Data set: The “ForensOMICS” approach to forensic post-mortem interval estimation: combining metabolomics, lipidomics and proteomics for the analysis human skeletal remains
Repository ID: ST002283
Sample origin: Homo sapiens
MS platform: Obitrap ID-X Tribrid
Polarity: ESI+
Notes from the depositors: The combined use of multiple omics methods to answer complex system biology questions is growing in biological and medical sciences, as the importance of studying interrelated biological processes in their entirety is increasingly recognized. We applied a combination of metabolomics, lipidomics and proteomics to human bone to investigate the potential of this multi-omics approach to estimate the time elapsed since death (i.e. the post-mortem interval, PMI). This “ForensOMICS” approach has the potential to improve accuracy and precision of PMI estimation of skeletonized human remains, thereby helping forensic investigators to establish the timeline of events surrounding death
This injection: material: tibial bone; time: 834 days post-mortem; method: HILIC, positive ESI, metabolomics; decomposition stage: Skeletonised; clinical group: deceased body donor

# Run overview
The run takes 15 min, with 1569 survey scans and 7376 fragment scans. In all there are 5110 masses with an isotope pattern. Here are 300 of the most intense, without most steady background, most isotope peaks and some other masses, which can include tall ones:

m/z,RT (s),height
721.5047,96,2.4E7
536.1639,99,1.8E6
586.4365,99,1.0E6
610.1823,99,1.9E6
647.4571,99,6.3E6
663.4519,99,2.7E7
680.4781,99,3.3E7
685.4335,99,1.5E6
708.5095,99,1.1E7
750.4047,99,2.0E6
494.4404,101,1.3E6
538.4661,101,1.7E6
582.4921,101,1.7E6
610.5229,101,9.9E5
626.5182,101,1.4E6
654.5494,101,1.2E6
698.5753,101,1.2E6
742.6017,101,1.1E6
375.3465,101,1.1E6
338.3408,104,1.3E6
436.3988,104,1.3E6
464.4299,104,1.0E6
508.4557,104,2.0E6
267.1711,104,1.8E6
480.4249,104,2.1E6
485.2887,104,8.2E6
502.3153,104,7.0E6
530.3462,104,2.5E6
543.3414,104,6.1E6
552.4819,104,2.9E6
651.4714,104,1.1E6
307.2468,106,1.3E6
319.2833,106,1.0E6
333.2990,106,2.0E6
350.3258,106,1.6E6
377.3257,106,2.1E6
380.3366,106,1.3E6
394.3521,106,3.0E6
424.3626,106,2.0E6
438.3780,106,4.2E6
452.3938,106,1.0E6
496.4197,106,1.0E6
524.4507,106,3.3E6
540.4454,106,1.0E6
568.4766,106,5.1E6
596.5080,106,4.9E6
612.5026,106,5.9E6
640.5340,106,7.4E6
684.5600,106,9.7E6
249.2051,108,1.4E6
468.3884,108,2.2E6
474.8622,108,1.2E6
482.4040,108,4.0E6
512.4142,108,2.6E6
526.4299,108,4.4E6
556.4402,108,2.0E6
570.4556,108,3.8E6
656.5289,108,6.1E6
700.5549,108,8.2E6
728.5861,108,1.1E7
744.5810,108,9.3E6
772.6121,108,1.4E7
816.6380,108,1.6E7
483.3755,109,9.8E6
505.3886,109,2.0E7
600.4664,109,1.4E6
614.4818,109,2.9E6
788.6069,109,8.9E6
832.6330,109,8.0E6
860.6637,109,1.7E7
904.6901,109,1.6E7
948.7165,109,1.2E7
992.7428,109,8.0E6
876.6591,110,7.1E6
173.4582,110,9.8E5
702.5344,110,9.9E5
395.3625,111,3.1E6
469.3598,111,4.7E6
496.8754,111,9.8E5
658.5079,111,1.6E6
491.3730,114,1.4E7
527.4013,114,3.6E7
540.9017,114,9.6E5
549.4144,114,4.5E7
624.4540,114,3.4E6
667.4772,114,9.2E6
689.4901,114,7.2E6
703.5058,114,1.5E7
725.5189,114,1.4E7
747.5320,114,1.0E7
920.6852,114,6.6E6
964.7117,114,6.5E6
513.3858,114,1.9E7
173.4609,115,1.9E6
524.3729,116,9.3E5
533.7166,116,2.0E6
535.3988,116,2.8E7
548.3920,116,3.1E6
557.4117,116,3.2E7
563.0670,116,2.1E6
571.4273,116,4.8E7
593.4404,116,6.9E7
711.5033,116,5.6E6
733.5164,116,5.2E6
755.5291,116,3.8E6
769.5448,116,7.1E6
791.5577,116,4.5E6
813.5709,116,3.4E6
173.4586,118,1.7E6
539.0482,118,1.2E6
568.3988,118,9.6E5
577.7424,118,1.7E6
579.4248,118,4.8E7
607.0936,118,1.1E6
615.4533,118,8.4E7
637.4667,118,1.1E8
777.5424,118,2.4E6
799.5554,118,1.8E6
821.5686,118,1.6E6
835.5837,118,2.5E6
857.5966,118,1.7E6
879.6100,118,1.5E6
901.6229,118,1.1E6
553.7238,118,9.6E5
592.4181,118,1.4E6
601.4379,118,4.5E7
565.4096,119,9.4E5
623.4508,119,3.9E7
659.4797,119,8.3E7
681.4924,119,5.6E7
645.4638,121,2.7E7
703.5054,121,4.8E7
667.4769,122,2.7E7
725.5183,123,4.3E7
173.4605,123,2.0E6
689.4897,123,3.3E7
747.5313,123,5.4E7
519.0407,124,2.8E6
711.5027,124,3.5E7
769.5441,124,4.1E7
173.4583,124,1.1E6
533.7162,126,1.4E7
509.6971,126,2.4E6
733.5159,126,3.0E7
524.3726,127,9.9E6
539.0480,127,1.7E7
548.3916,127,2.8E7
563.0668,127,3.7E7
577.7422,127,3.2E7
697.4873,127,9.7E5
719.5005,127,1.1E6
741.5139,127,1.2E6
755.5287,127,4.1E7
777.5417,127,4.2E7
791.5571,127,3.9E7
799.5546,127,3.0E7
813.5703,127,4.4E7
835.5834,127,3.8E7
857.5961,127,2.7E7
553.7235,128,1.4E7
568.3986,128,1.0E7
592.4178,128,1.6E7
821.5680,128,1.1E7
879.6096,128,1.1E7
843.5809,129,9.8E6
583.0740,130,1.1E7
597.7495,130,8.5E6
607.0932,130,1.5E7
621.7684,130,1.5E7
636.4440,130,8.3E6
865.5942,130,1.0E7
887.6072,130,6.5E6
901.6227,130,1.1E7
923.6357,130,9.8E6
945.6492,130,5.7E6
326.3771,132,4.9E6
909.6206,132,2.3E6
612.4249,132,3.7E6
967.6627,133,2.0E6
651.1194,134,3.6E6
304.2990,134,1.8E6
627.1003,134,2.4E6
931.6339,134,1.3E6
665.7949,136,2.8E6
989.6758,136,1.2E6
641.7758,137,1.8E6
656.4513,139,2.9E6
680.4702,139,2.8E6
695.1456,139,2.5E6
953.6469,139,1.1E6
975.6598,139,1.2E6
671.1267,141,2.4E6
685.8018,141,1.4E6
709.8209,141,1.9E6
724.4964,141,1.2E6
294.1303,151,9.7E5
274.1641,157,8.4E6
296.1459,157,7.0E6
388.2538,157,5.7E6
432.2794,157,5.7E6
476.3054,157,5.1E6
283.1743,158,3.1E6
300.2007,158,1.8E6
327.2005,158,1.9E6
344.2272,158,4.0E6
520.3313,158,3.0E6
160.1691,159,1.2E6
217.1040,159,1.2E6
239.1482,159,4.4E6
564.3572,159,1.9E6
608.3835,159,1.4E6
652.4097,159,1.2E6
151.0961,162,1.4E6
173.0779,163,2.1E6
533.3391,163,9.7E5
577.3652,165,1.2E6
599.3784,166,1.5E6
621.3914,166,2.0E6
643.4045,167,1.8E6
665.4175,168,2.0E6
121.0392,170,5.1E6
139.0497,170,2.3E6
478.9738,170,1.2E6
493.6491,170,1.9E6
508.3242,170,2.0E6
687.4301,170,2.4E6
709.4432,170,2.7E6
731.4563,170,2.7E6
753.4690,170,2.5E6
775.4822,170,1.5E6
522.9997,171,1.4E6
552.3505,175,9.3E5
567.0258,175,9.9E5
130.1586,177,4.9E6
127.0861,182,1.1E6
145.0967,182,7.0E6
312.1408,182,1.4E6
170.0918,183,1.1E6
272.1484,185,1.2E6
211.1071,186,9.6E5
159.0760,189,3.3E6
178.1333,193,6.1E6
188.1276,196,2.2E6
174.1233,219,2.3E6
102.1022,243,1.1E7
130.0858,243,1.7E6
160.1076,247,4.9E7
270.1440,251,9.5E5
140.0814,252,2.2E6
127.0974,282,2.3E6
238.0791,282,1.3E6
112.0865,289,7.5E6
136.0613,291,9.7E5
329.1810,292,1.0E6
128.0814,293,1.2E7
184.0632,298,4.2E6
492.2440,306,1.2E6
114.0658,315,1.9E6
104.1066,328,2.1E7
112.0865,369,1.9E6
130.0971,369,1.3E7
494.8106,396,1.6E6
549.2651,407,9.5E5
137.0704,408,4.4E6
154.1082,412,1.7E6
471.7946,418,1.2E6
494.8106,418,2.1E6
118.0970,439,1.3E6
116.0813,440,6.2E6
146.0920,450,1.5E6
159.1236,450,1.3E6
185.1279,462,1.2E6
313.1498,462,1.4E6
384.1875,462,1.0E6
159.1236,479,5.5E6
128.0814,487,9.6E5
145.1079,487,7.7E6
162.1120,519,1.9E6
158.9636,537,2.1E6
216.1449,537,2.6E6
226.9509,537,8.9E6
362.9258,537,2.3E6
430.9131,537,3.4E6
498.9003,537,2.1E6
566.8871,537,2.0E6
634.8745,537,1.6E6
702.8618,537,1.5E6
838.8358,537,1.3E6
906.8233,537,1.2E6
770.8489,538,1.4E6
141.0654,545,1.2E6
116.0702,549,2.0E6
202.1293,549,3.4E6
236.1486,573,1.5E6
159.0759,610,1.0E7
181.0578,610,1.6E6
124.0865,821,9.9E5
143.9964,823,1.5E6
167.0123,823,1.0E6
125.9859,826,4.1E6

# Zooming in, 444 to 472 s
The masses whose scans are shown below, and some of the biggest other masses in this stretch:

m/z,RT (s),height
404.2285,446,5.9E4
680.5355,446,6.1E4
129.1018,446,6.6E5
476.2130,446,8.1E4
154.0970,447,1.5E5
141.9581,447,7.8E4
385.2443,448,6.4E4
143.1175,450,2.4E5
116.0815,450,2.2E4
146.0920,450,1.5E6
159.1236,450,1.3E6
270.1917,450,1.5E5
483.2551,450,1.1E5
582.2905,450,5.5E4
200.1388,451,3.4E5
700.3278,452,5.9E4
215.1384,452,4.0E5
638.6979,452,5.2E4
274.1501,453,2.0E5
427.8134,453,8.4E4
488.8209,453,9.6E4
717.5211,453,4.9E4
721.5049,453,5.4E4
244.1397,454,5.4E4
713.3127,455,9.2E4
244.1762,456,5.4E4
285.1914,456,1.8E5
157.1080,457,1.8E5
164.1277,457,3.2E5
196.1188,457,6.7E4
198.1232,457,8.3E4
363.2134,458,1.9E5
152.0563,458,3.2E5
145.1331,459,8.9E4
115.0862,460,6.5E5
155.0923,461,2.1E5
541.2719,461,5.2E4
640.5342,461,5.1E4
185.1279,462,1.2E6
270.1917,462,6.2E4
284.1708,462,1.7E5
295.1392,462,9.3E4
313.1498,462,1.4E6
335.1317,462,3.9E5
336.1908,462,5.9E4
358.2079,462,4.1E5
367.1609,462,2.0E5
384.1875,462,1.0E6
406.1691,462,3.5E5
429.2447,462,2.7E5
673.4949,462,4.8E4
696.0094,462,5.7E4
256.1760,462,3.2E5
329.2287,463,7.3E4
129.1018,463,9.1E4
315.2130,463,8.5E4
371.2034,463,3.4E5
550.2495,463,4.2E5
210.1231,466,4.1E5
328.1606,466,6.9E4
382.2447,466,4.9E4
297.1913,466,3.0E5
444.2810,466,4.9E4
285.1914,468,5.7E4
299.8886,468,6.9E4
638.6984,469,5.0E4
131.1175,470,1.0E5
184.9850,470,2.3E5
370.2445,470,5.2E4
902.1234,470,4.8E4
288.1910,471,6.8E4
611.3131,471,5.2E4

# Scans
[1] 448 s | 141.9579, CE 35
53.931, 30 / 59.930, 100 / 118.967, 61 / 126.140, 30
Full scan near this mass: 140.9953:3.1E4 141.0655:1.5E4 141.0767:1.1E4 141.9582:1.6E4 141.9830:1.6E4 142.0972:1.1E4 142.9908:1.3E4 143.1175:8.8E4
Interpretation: Likely inorganic or metal-containing ion. (p = 0.65) The spectrum may be mixed.

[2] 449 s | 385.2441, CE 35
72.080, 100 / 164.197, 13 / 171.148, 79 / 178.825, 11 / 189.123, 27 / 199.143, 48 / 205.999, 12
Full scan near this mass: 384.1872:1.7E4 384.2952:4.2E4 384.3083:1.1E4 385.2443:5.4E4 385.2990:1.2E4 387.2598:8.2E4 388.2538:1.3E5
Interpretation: C18H33N4O5+; most likely C18H32N4O5 as [M+H]+. No structure assigned. A better scan would help confirm this. (p = 0.89).
Fragment ions:
  72.080 C4H10N+
  171.148 C9H19N2O+
  189.123 C8H17N2O3+
  199.143 C10H19N2O2+

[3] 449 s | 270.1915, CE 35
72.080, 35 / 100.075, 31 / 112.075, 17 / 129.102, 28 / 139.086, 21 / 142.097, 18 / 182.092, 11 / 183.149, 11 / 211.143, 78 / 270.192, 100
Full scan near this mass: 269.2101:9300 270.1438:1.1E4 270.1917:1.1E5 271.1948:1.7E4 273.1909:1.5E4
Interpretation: C12H24N5O2+; most likely C12H23N5O2 as [M+H]+. No structure assigned. (p = 0.85).
Fragment ions:
  72.080 C4H10N+
  100.075 C5H10NO+
  112.075 C6H10NO+
  129.102 C6H13N2O+
  139.086 C7H11N2O+
  142.097 C6H12N3O+
  182.092 C8H12N3O2+ (loss of C4H12N2)
  183.149 C10H19N2O+ (loss of C2H5N3O)
  211.143 C11H19N2O2+ (loss of CH5N3)
  270.192 C12H24N5O2+ precursor

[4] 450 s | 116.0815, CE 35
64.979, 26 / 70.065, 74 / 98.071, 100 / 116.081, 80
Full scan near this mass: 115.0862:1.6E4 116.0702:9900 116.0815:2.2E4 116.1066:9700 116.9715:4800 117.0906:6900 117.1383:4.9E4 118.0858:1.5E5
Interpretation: C4H10N3O+; most likely C4H9N3O as [M+H]+. No structure assigned. (p = 0.87) The spectrum may be mixed.
Candidates for C4H9N3O [M+H]+, with the chance of each:
  3-azidobutan-2-ol, CC(O)C(C)N=[N+]=[N-] 0.25
  N-Nitrosopiperazine (NPAZ), O=NN1CCNCC1 0.04
  something else 0.71
Fragment ions:
  98.071 C4H8N3+ (loss of H2O)
  116.081 C4H10N3O+ precursor

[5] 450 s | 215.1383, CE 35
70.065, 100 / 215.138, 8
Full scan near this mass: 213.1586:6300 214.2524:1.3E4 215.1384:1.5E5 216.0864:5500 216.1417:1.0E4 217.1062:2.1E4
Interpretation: Best ion formula, uncertain: C10H19N2O3+. (p = 0.86).
Candidates for C10H18N2O3 [M+H]+, with the chance of each:
  H-Pro-Val-OH, CC(C)C(NC(=O)C1CCCN1)C(=O)O 0.15
  something else 0.85
Fragment ions:
  70.065 C4H8N+
  215.138 C10H19N2O3+ precursor

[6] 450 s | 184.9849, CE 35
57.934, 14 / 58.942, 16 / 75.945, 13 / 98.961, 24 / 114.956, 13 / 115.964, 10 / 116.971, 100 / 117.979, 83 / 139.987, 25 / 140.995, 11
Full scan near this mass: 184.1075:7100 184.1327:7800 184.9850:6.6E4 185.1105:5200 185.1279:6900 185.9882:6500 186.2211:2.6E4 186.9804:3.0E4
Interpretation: Likely inorganic or metal-containing ion. (p = 0.80)

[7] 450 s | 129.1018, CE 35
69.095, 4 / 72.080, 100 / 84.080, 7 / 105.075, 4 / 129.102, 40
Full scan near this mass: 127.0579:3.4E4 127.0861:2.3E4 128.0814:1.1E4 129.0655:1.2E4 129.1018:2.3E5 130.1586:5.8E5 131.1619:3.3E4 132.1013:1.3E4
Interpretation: C6H13N2O+; most likely C6H12N2O as [M+H]+. No structure assigned. (p = 0.79).
Candidates for C6H12N2O [M+H]+, with the chance of each:
  2-amino-1-pyrrolidin-1-ylethanone, NCC(=O)N1CCCC1 0.16
  something else 0.84
Fragment ions:
  72.080 C4H10N+ (loss of C2H3NO)
  84.080 C5H10N+ (loss of CH3NO)
  129.102 C6H13N2O+ precursor

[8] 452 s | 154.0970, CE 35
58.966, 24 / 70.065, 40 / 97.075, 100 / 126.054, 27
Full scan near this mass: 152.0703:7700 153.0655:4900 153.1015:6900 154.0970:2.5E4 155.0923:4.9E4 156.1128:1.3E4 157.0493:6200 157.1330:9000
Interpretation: C7H12N3O+; most likely C7H11N3O as [M+H]+. No structure assigned. (p = 0.90).
Candidates for C7H11N3O [M+H]+, with the chance of each:
  N,4,5-trimethylimidazole-1-carboxamide, CNC(=O)n1cnc(C)c1C 0.10
  something else 0.90
Fragment ions:
  70.065 C4H8N+ (loss of C3H4N2O)
  97.075 C5H9N2+ (loss of C2H3NO)

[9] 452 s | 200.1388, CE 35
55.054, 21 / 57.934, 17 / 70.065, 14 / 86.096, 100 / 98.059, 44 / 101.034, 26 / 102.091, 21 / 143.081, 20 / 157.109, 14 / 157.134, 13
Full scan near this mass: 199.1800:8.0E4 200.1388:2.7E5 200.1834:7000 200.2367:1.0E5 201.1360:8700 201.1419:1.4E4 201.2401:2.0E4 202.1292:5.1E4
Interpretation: Best ion formula, uncertain: C9H18N3O2+. (p = 0.83).
Fragment ions:
  55.054 C4H7+
  70.065 C4H8N+
  86.096 C5H12N+
  98.059 C5H8NO+
  101.034 C3H5N2O2+ (loss of C6H13N)
  102.091 C5H12NO+ (loss of C4H6N2O)
  143.081 C6H11N2O2+ (loss of C3H7N)

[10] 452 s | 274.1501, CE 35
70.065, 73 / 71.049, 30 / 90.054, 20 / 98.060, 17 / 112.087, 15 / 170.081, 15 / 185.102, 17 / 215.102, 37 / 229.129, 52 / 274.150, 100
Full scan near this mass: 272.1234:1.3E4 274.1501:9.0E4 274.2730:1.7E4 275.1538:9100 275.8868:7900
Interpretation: C10H20N5O4+; most likely C10H19N5O4 as [M+H]+. No structure assigned. (p = 0.96).
Fragment ions:
  70.065 C4H8N+
  71.049 C4H7O+
  90.054 C3H8NO2+
  98.060 C5H8NO+
  112.087 C5H10N3+
  170.081 C8H12NO3+
  185.102 C7H13N4O2+ (loss of C3H7NO2)
  215.102 C9H15N2O4+ (loss of CH5N3)
  229.129 C9H17N4O3+ (loss of CH3NO)
  274.150 C10H20N5O4+ precursor

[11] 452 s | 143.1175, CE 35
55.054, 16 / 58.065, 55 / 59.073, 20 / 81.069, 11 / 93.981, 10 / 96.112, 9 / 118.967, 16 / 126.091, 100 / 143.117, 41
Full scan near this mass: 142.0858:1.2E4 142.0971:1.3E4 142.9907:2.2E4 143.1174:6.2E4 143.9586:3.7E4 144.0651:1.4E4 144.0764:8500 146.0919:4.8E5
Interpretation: Composition C7H15N2O+; not identified further. (p = 1.00).
Fragment ions:
  55.054 C4H7+ (loss of C3H8N2O)
  58.065 C3H8N+ (loss of C4H7NO)
  81.069 C6H9+ (loss of CH6N2O)
  126.091 C7H12NO+ (loss of NH3)
  143.117 C7H15N2O+ precursor

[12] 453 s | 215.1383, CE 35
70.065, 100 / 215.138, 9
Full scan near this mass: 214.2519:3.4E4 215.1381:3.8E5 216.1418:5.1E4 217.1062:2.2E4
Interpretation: Composition C10H19N2O3+; not identified further. (p = 1.00). Likely class: Carboxylic acids and derivatives.
Candidates for C10H18N2O3 [M+H]+, with the chance of each:
  H-Pro-Val-OH, CC(C)C(NC(=O)C1CCCN1)C(=O)O 0.13
  something else 0.87
Fragment ions:
  70.065 C4H8N+
  215.138 C10H19N2O3+ precursor

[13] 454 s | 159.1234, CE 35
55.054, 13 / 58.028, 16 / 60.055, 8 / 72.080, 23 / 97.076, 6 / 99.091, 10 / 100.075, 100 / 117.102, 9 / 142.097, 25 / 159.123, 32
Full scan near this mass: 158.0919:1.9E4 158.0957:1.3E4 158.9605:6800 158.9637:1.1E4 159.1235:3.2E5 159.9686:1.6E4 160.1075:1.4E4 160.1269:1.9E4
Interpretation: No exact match. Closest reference: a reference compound, CCCCC(=O)NCCCCN=C(N)N ([M+H]+ 215.1866), shifted by -56.0626 (-C4H8). Likely C6H14N4O, observed as [M+H]+. The formula is firmer than the structure.
Fragment ions:
  58.028 C2H4NO+
  72.080 C4H10N+ (loss of C2H5N3O)
  97.076 C5H9N2+ (loss of CH6N2O)
  99.091 C5H11N2+ (loss of CH4N2O)
  100.075 C5H10NO+ (loss of CH5N3)
  117.102 C5H13N2O+ (loss of CH2N2)
  142.097 C6H12N3O+ (loss of NH3)
  159.123 C6H15N4O+ precursor

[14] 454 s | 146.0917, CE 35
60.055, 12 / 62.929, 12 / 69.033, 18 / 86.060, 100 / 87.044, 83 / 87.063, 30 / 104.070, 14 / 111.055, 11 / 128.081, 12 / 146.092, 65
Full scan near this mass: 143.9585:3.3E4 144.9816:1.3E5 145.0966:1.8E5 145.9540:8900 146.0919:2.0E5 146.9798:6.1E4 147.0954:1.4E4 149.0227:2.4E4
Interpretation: C5H12N3O2+; most likely C5H11N3O2 as [M+H]+. No structure assigned. (p = 0.99).
Candidates for C5H11N3O2 [M+H]+, with the chance of each:
  4-guanidinobutanoic acid, NC(N)=NCCCC(=O)O 0.40
  4-(hydrazinylmethylideneamino)butanoic acid, NN=CNCCCC(=O)O 0.09
  something else 0.51
Fragment ions:
  69.033 C4H5O+ (loss of CH7N3O)
  86.060 C4H8NO+ (loss of CH4N2O)
  87.044 C4H7O2+ (loss of CH5N3)
  104.070 C4H10NO2+ (loss of CH2N2)
  111.055 C5H7N2O+ (loss of H2O + NH3)
  128.081 C5H10N3O+ (loss of H2O)
  146.092 C5H12N3O2+ precursor

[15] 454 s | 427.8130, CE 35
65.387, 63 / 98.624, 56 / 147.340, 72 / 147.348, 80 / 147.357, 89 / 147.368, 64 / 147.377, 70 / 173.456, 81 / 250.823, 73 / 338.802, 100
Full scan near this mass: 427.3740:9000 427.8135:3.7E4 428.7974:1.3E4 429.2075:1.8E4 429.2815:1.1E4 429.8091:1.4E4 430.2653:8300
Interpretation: Best ion formula, uncertain: C7H4BrKNO9S2+. Some main peaks are unassigned, so the spectrum may be mixed.

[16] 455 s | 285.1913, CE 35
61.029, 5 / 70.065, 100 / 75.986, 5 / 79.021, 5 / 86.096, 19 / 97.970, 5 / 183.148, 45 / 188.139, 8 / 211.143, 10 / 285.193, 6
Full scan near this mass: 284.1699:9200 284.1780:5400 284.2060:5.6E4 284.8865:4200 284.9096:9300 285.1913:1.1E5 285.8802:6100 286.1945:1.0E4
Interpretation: Melanostatin, C13H24N4O3, [M+H]+, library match (level 2). SMILES CC(C)CC(NC(=O)C1CCCN1)C(=O)NCC(N)=O No standard was run, so an isomer is possible.
Fragment ions:
  70.065 C4H8N+
  86.096 C5H12N+
  183.148 C10H19N2O+
  188.139 C8H18N3O2+ (loss of C5H7NO)
  211.143 C11H19N2O2+ (loss of C2H6N2O)
  285.193 C13H25N4O3+ precursor

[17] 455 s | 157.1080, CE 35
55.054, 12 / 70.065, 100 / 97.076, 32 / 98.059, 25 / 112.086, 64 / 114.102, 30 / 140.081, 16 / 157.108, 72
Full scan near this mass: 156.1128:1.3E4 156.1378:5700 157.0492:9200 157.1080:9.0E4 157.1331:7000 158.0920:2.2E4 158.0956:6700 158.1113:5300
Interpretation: Composition C6H13N4O+; not identified further. (p = 1.00). Likely class: Carboxylic acids and derivatives.
Fragment ions:
  55.054 C4H7+
  70.065 C4H8N+ (loss of C2H5N3O)
  97.076 C5H9N2+ (loss of CH4N2O)
  98.059 C5H8NO+ (loss of CH5N3)
  112.086 C5H10N3+ (loss of CH3NO)
  114.102 C5H12N3+ (loss of HNCO)
  140.081 C6H10N3O+ (loss of NH3)
  157.108 C6H13N4O+ precursor

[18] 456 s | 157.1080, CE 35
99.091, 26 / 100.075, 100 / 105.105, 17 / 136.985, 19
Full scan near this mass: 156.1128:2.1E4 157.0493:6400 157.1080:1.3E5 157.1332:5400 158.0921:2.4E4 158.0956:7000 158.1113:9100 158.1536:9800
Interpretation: Composition C6H13N4O+; not identified further. (p = 0.96).
Fragment ions:
  99.091 C5H11N2+ (loss of CH2N2O)
  100.075 C5H10NO+ (loss of CH3N3)

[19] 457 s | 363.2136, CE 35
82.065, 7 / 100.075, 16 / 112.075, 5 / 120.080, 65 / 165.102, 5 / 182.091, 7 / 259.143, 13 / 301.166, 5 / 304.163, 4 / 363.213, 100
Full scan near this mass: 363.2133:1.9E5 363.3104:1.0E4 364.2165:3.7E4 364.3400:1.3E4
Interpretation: C17H27N6O3+; most likely C17H26N6O3 as [M+H]+. No structure assigned. (p = 0.95).
Candidates for C17H26N6O3 [M+H]+, with the chance of each:
  NC(=O)C(Cc1ccccc1)NC(=O)CNC(=O)CCCCN=C(N)N (in silico) 0.20
  something else 0.80
Fragment ions:
  82.065 C5H8N+
  100.075 C5H10NO+
  112.075 C6H10NO+
  120.080 C8H10N+
  165.102 C9H13N2O+
  182.091 C8H12N3O2+
  259.143 C15H19N2O2+
  363.213 C17H27N6O3+ precursor

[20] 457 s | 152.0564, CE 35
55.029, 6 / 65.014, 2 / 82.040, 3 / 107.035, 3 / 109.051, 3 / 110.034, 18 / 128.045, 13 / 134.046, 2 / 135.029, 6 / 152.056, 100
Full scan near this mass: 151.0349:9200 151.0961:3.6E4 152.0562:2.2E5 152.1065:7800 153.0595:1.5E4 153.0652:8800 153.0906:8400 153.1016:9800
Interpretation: Composition C5H6N5O+; not identified further. (p = 1.00).
Fragment ions:
  55.029 C2H3N2+ (loss of C3H3N3O)
  82.040 C3H4N3+ (loss of C2H2N2O)
  107.035 C4H3N4+ (loss of CH3NO)
  109.051 C4H5N4+ (loss of HNCO)
  110.034 C4H4N3O+ (loss of CH2N2)
  134.046 C5H4N5+ (loss of H2O)
  135.029 C5H3N4O+ (loss of NH3)
  152.056 C5H6N5O+ precursor

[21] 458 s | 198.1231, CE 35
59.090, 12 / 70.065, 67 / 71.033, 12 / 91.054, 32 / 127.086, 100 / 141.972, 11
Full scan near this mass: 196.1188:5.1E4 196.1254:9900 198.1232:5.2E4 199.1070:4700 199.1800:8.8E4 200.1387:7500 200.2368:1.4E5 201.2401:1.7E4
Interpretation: C9H16N3O2+; most likely C9H15N3O2 as [M+H]+. No structure assigned. (p = 0.78).
Fragment ions:
  70.065 C4H8N+
  91.054 C7H7+
  127.086 C6H11N2O+ (loss of C3H5NO)

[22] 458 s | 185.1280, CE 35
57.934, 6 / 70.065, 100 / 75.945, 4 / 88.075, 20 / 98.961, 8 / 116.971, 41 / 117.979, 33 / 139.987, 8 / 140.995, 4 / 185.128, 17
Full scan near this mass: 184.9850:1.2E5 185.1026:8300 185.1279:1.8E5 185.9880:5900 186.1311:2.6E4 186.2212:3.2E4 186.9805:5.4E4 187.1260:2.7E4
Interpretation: C9H17N2O2+; most likely C9H16N2O2 as [M+H]+. No structure assigned. (p = 0.95). Likely class: Carboxylic acids and derivatives.
Candidates for C9H16N2O2 [M+H]+, with the chance of each:
  morpholin-4-yl(pyrrolidin-2-yl)methanone, O=C(C1CCCN1)N1CCOCC1 0.28
  something else 0.72
Fragment ions:
  70.065 C4H8N+
  88.075 C4H10NO+ (loss of C5H7NO)
  185.128 C9H17N2O2+ precursor

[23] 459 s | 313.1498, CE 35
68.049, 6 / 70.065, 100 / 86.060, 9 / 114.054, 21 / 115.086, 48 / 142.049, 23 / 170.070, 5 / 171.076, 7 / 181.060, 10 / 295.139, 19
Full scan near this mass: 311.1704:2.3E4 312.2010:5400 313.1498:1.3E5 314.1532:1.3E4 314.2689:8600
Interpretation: Composition C13H21N4O5+; not identified further. (p = 1.00). Likely class: Carboxylic acids and derivatives.
Fragment ions:
  68.049 C4H6N+
  70.065 C4H8N+
  86.060 C4H8NO+
  114.054 C5H8NO2+
  115.086 C5H11N2O+
  142.049 C6H8NO3+
  170.070 C10H8N3+
  171.076 C7H11N2O3+
  181.060 C8H9N2O3+
  295.139 C13H19N4O4+ (loss of H2O)

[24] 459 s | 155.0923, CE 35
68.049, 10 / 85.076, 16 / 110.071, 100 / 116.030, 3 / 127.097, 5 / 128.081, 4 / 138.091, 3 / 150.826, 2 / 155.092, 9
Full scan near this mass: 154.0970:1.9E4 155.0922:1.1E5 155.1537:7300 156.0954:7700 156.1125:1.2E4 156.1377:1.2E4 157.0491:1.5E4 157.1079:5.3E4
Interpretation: Composition C6H11N4O+; not identified further. (p = 1.00).
Fragment ions:
  68.049 C4H6N+ (loss of C2H5N3O)
  85.076 C4H9N2+ (loss of C2H2N2O)
  110.071 C5H8N3+ (loss of CH3NO)
  127.097 C5H11N4+ (loss of CO)
  128.081 C5H10N3O+ (loss of HCN)
  155.092 C6H11N4O+ precursor

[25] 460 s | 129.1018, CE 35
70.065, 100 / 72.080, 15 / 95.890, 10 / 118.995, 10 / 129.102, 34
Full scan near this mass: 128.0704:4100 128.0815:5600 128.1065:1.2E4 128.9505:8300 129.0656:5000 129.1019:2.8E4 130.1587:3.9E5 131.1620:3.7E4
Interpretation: Composition C6H13N2O+; not identified further. (p = 1.00). Likely class: Carboxylic acids and derivatives. May be an in-source fragment.
Fragment ions:
  70.065 C4H8N+ (loss of C2H5NO)
  72.080 C4H10N+ (loss of C2H3NO)
  129.102 C6H13N2O+ precursor

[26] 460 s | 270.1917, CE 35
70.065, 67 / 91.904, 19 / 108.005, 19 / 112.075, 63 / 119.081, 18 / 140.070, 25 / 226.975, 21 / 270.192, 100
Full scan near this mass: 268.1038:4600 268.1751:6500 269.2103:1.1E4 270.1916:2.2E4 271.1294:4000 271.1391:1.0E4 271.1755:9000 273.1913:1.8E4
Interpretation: C12H24N5O2+; most likely C12H23N5O2 as [M+H]+. No structure assigned. (p = 0.94).
Candidates for C12H23N5O2 [M+H]+, with the chance of each:
  CC(=O)N1CCCC1C(=O)NCCCCNC(=N)N (in silico) 0.14
  something else 0.86
Fragment ions:
  70.065 C4H8N+
  112.075 C6H10NO+
  119.081 C4H11N2O2+
  140.070 C7H10NO2+
  270.192 C12H24N5O2+ precursor

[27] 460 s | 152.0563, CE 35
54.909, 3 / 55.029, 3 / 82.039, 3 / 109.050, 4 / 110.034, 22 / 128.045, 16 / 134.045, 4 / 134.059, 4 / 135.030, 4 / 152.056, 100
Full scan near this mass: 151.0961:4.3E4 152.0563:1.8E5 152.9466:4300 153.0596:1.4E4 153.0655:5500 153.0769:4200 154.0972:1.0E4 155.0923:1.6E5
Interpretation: Composition C5H6N5O+; not identified further. (p = 1.00). Likely class: Imidazopyrimidines.
Fragment ions:
  55.029 C2H3N2+ (loss of C3H3N3O)
  82.039 C3H4N3+ (loss of C2H2N2O)
  109.050 C4H5N4+ (loss of HNCO)
  110.034 C4H4N3O+ (loss of CH2N2)
  134.045 C5H4N5+ (loss of H2O)
  135.030 C5H3N4O+ (loss of NH3)
  152.056 C5H6N5O+ precursor

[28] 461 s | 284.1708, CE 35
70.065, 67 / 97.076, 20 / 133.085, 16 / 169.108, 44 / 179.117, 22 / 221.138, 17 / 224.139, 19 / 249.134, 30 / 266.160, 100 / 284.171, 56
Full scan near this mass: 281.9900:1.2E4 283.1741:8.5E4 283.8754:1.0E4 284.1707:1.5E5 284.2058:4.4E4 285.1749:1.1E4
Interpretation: C12H22N5O3+; most likely C12H21N5O3 as [M+H]+. No structure assigned. (p = 0.75). Likely class: Carboxylic acids and derivatives.
Candidates for C12H21N5O3 [M+H]+, with the chance of each:
  NC(N)=NCCCC(C=O)NC(=O)C1CCCN1C=O 0.18
  something else 0.82
Fragment ions:
  70.065 C4H8N+
  97.076 C5H9N2+
  169.108 C7H13N4O+
  179.117 C10H15N2O+
  224.139 C11H18N3O2+ (loss of CH4N2O)
  249.134 C12H17N4O2+ (loss of H2O + NH3)
  266.160 C12H20N5O2+ (loss of H2O)
  284.171 C12H22N5O3+ precursor

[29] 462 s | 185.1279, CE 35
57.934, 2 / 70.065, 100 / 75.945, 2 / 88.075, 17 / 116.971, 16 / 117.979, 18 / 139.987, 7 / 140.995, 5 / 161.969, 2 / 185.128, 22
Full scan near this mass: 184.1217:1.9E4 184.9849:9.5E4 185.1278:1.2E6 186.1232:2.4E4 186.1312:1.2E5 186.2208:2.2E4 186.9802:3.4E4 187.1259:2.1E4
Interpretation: C9H17N2O2+; most likely C9H16N2O2 as [M+H]+. No structure assigned. (p = 0.95). Likely class: Carboxylic acids and derivatives.
Candidates for C9H16N2O2 [M+H]+, with the chance of each:
  morpholin-4-yl(pyrrolidin-2-yl)methanone, O=C(C1CCCN1)N1CCOCC1 0.28
  something else 0.72
Fragment ions:
  70.065 C4H8N+
  88.075 C4H10NO+ (loss of C5H7NO)
  185.128 C9H17N2O2+ precursor

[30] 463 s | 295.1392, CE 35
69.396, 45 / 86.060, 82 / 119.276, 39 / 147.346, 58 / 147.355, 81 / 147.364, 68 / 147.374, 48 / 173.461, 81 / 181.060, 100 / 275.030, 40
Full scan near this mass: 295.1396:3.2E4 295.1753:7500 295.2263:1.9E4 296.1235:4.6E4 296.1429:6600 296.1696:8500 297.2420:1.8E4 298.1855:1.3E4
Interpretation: Elutes with scan 23, which has this ion among its fragments, so it may be a piece formed before the scan. From this scan alone: Best ion formula, uncertain: C13H19N4O4+. A better scan would help confirm this. Some main peaks are unassigned, so the spectrum may be mixed.

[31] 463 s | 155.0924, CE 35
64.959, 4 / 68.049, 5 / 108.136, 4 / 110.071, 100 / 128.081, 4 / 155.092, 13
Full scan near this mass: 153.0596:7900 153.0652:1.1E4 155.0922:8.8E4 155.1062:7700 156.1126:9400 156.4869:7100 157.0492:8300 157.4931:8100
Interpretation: Composition C6H11N4O+; not identified further. (p = 1.00).
Fragment ions:
  68.049 C4H6N+ (loss of C2H5N3O)
  110.071 C5H8N3+ (loss of CH3NO)
  128.081 C5H10N3O+ (loss of HCN)
  155.092 C6H11N4O+ precursor

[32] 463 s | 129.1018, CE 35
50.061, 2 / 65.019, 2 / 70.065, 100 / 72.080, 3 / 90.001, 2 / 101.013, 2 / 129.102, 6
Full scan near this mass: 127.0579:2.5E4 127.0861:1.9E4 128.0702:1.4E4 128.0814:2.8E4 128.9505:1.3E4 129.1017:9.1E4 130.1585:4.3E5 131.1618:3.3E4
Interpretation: Composition C6H13N2O+; not identified further. May be an in-source fragment. (p = 0.99).
Fragment ions:
  70.065 C4H8N+ (loss of C2H5NO)
  129.102 C6H13N2O+ precursor

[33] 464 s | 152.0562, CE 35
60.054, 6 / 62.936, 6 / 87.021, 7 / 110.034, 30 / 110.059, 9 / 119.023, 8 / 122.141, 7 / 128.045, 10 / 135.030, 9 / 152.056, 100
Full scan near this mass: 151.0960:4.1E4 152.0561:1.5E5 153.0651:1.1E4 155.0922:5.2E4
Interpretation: Composition C5H6N5O+; not identified further. (p = 1.00).
Fragment ions:
  110.034 C4H4N3O+ (loss of CH2N2)
  110.059 C4H6N4+•
  135.030 C5H3N4O+ (loss of NH3)
  152.056 C5H6N5O+ precursor

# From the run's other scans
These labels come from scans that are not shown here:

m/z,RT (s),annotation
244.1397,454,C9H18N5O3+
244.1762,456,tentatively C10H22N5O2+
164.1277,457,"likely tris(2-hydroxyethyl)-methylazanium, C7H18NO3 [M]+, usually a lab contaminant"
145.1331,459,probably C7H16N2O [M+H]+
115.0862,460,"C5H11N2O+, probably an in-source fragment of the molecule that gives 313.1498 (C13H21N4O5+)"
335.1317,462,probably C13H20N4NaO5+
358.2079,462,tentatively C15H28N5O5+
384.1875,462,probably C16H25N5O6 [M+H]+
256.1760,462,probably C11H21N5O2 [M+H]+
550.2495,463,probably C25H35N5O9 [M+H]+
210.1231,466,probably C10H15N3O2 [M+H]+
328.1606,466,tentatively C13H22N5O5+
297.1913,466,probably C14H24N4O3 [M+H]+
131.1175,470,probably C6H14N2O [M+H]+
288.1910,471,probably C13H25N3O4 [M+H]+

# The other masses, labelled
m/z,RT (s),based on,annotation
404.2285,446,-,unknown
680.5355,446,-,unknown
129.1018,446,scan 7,probably C6H12N2O [M+H]+
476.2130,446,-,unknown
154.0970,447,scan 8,probably C7H11N3O [M+H]+
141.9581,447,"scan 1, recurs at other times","probably an inorganic or metal-containing ion (perhaps background, or a peak's tail)"
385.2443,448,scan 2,probably C18H32N4O5 [M+H]+
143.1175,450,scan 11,C7H15N2O+
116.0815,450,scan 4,probably C4H9N3O [M+H]+ (the spectrum may be mixed)
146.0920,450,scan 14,probably C5H11N3O2 [M+H]+
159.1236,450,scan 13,probably C6H14N4O [M+H]+
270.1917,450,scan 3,probably C12H23N5O2 [M+H]+
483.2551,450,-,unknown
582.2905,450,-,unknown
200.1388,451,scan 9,tentatively C9H18N3O2+
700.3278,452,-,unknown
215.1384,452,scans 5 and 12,tentatively C10H19N2O3+
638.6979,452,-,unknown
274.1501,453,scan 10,probably C10H19N5O4 [M+H]+
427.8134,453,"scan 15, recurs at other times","tentatively C7H4BrKNO9S2+ (the spectrum may be mixed) (perhaps background, or a peak's tail)"
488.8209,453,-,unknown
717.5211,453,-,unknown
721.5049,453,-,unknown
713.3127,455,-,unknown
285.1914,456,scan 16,"putatively Melanostatin or an isomer, C13H24N4O3 [M+H]+"
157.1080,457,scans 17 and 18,C6H13N4O+
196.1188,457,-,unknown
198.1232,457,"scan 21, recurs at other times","probably C9H15N3O2 [M+H]+ (perhaps background, or a peak's tail)"
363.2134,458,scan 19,probably C17H26N6O3 [M+H]+
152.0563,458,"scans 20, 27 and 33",C5H6N5O+
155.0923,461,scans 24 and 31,C6H11N4O+
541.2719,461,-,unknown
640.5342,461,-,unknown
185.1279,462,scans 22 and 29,probably C9H16N2O2 [M+H]+
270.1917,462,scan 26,probably C12H23N5O2 [M+H]+
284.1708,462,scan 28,probably C12H21N5O3 [M+H]+
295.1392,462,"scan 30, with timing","C13H19N4O4+, probably an in-source fragment of the molecule that gives 313.1498 (C13H21N4O5+)"
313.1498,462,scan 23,C13H21N4O5+
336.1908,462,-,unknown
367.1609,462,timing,probably [M+H-NH3]+ of the molecule that gives 384.1875 (C16H25N5O6)
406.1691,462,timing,probably [M+Na]+ of the molecule that gives 384.1875 (C16H25N5O6)
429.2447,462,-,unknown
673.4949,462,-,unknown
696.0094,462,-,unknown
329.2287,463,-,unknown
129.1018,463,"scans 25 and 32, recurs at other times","C6H13N2O+ (perhaps background, or a peak's tail)"
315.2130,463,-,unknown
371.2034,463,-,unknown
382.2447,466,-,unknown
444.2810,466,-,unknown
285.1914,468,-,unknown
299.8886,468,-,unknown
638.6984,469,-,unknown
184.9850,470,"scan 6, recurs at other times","probably an inorganic or metal-containing ion (perhaps background, or a peak's tail)"
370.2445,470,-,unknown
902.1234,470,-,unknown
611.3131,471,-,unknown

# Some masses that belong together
- At 462 s, 3 masses probably come from one molecule, C16H25N5O6: 384.1875 [M+H]+, 406.1691 [M+Na]+ and 367.1609 [M+H-NH3]+.